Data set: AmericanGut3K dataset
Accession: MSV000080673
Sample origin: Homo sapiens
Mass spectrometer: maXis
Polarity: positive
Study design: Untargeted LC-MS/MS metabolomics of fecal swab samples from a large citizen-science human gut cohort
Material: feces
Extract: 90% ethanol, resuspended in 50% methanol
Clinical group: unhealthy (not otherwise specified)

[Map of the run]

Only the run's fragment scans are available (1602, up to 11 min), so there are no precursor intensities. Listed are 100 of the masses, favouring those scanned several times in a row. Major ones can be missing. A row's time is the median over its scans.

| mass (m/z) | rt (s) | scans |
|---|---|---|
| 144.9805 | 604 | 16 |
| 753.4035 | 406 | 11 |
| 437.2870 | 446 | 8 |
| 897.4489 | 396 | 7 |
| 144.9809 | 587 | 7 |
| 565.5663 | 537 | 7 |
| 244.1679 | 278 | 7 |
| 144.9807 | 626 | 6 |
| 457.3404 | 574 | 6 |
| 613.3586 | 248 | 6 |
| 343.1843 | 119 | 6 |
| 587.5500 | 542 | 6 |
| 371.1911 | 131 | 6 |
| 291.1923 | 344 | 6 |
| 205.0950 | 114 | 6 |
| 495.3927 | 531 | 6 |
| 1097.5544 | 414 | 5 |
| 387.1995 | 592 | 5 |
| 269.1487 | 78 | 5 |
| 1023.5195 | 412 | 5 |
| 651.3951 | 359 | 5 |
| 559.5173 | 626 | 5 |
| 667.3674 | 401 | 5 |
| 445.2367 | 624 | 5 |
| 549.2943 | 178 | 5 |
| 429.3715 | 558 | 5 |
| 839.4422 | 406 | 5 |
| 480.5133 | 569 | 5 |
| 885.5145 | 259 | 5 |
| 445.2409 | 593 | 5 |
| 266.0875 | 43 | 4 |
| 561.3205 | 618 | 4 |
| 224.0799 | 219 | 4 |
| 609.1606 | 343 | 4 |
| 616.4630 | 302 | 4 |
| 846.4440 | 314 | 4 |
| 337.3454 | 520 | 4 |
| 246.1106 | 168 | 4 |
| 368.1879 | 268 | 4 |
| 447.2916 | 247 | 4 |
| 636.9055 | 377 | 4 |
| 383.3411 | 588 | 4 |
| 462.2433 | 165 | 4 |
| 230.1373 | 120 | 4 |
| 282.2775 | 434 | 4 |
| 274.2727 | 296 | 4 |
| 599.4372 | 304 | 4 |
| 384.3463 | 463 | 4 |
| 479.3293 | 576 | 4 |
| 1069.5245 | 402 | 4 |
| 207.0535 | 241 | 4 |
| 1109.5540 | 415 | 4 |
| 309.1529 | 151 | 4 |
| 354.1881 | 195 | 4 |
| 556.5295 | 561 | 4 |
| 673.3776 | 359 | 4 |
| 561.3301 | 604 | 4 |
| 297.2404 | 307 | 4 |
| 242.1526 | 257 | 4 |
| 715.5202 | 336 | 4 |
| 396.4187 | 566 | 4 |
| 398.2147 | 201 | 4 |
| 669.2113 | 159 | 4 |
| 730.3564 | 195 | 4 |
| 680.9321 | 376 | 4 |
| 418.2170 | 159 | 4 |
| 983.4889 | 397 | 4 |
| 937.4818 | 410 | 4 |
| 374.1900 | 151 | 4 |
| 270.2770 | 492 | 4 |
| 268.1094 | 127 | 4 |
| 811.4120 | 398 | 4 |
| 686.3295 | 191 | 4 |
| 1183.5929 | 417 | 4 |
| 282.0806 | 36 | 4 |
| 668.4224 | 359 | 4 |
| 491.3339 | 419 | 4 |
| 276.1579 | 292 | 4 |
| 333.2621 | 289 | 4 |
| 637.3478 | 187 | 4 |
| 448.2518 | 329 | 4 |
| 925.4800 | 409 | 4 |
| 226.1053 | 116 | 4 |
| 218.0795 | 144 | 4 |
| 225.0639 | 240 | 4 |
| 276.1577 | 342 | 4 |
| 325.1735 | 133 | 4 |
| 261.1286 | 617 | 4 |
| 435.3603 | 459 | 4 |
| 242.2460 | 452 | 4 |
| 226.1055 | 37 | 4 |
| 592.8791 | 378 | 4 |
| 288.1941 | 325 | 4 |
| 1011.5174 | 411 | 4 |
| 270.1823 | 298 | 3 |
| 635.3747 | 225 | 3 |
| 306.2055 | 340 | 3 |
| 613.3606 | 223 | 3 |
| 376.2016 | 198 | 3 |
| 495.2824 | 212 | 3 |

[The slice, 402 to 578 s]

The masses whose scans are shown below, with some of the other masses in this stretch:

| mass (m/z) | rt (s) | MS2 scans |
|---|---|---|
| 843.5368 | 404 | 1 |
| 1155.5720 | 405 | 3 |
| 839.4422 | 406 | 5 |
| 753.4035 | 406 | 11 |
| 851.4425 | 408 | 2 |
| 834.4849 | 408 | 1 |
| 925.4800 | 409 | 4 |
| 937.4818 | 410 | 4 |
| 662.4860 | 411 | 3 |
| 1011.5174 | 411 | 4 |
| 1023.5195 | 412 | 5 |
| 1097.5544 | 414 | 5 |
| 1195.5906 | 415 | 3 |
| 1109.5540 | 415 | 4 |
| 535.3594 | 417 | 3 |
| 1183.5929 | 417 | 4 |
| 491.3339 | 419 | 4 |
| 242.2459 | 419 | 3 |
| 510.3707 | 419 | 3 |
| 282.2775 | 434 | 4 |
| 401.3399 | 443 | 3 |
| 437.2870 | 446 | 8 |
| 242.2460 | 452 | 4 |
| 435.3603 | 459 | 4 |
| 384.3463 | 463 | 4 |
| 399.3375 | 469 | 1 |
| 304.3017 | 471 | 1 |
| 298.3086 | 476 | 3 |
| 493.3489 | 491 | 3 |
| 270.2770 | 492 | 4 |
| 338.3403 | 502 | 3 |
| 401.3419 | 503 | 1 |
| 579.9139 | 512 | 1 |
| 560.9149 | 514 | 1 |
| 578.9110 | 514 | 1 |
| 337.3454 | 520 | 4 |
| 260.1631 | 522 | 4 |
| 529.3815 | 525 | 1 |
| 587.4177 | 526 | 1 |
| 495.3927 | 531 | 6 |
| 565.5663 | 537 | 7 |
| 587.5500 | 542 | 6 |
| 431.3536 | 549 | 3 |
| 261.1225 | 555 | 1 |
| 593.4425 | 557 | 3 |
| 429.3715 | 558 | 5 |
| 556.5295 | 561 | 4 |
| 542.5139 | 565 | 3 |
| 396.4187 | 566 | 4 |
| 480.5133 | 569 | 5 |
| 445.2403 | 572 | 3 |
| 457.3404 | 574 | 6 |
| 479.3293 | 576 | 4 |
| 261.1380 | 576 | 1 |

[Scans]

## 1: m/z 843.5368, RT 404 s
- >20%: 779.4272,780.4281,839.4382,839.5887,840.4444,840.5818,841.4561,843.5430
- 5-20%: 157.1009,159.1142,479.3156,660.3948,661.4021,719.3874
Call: By mass alone: 157.1009 C12H13+. Formula: undetermined. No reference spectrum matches.

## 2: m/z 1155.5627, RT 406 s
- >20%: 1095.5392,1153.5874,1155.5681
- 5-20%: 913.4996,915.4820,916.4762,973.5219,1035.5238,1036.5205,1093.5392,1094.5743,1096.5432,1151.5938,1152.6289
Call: Losses from the precursor: C2H4O2 to 1095.5392. Formula: undetermined. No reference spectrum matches.

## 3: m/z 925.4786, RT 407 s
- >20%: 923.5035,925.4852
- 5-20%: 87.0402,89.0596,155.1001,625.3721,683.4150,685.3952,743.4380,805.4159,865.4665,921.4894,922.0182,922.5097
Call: By mass alone: 89.0596 C4H9O2+. Formula: undetermined. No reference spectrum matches.

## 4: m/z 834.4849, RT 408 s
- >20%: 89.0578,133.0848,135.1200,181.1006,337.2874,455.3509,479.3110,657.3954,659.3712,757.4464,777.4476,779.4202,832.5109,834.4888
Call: Ion formula probably C41H72NO16+. This ion alone may not settle the call.
Annotated peaks: 834.4888 C41H72NO16+ precursor; 777.4476 C38H67NO15+•; 657.3954 C38H57O9+; 455.3509 C30H47O3+; 337.2874 C25H37+; 181.1006 C14H13+; 133.0848 C6H13O3+

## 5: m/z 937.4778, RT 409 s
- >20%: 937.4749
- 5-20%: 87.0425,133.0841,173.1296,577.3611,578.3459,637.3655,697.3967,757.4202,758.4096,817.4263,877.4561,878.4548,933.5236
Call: Ion formula probably C46H74NaO18+.
Annotated peaks: 937.4749 C46H74NaO18+ precursor; 758.4096 C38H62O15+•; 637.3655 C27H57O16+; 578.3459 C32H50O9+•

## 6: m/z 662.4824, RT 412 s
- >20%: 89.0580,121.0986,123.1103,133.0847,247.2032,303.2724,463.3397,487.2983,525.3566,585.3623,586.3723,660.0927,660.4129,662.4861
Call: Formula: undetermined. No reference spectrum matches.

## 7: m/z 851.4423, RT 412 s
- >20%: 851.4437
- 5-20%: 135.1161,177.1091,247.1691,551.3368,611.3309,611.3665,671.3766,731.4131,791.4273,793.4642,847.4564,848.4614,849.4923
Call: Ion formula probably C42H68NaO16+. A better scan would help confirm this.

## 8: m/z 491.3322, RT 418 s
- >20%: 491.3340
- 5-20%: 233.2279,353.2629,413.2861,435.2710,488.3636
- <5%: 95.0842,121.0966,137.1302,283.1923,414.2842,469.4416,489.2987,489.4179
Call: Losses from the precursor: C4H8 to 435.2710, C6H6 to 413.2861. By mass alone: 121.0966 C4H13N2O2+. Formula: undetermined. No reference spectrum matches.

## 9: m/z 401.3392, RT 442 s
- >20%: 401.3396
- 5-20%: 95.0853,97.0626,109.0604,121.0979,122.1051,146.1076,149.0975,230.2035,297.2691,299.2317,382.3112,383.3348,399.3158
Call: Ion formula probably C27H45O2+. A better scan would help confirm this.

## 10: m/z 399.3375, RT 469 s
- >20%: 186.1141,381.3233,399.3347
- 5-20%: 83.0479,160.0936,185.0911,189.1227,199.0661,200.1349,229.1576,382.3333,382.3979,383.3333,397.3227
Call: Ion formula probably C26H43N2O+. A better scan would help confirm this.

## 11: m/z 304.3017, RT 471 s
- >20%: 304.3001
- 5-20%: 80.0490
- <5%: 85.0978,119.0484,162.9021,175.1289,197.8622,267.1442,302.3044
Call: Ion formula C21H38N+; adduct and structure open. A better scan would help confirm this.

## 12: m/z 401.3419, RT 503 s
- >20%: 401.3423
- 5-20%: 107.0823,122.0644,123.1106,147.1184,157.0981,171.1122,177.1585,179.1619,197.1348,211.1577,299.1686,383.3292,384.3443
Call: Ion formula C27H45O2+; adduct and structure open.

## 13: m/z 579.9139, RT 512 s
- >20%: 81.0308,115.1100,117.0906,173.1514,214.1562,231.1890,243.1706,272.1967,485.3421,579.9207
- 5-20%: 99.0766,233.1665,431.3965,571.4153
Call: Formula: undetermined. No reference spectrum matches.

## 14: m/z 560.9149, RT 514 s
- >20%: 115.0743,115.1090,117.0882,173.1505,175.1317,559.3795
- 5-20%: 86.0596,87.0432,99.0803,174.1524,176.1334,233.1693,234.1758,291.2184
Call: By mass alone: 87.0432 C4H7O2+, 86.0596 C4H8NO+. Formula: undetermined. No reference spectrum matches.

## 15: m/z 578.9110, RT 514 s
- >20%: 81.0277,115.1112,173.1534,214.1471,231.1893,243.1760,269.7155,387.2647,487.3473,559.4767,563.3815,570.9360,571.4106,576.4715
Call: Formula: undetermined. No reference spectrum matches.

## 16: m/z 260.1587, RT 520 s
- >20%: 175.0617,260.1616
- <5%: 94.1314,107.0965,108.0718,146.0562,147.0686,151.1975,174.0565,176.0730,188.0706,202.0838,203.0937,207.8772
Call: Probably not a sample metabolite as such: calcium adduct ion, CaC14H24N2+.

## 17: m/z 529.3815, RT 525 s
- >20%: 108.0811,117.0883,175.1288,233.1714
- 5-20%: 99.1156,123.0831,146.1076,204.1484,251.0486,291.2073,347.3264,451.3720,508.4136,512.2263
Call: By mass alone: 108.0811 C7H10N+, 99.1156 C7H15+. Formula: undetermined. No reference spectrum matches.

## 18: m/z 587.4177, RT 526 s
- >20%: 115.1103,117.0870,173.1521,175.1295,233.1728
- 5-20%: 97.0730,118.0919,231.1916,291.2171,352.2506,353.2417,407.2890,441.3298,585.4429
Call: Formula: undetermined. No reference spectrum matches.

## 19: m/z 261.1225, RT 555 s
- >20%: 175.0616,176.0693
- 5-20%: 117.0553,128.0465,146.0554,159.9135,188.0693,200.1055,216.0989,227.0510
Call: Ion formula probably C14H17N2O3+. A better scan would help confirm this.
Annotated peaks: 200.1055 C13H14NO+; 188.0693 C11H10NO2+; 176.0693 C10H10NO2+; 175.0616 C10H9NO2+•; 117.0553 C5H9O3+

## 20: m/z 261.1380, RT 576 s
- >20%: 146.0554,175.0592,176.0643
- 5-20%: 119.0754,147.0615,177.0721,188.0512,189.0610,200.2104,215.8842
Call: Ion formula probably C18H17N2+. A better scan would help confirm this.

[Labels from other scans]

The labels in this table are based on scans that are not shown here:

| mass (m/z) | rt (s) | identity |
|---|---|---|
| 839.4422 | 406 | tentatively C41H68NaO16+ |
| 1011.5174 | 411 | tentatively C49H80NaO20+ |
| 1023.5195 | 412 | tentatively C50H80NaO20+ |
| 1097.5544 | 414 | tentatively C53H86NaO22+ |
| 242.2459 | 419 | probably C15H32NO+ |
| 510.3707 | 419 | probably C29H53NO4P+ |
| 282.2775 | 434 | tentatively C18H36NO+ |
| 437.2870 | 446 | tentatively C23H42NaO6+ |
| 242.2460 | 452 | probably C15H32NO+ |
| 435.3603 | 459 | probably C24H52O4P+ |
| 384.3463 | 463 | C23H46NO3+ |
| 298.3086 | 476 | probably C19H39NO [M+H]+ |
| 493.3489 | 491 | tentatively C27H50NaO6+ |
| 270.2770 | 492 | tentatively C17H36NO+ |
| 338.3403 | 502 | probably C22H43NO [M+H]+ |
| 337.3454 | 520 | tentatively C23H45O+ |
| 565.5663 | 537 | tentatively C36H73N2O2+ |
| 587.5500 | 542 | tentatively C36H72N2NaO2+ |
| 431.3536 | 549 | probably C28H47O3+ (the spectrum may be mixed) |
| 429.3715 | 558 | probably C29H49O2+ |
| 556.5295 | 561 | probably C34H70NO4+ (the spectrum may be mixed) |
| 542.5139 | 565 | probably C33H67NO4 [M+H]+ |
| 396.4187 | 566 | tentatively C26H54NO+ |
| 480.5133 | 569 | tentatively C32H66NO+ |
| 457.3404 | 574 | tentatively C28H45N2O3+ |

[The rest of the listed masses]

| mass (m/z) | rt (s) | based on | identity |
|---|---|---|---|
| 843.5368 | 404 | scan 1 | unassigned |
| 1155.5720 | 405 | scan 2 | unassigned |
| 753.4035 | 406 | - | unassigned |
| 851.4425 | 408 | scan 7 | tentatively C42H68NaO16+ |
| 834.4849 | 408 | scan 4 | tentatively C41H72NO16+ |
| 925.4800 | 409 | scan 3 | unassigned |
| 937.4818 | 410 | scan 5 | tentatively C46H74NaO18+ |
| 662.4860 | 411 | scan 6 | unassigned |
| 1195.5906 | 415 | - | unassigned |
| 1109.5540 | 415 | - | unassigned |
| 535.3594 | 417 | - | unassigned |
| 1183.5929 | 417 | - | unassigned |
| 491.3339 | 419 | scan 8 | unassigned |
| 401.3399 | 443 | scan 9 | tentatively C27H45O2+ |
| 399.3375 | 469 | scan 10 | tentatively C26H43N2O+ |
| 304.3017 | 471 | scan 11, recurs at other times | probably C21H38N+ (perhaps background, or a peak's tail) |
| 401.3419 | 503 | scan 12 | probably C27H45O2+ |
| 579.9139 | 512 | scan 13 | unassigned |
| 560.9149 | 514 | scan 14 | unassigned |
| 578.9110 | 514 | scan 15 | unassigned |
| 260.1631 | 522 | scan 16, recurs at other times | probably a calcium adduct ion (perhaps background, or a peak's tail) |
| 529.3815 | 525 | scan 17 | unassigned |
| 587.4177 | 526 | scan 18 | unassigned |
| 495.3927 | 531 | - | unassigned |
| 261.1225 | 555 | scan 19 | tentatively C14H17N2O3+ |
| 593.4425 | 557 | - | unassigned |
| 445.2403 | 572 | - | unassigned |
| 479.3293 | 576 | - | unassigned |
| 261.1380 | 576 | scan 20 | tentatively C18H17N2+ |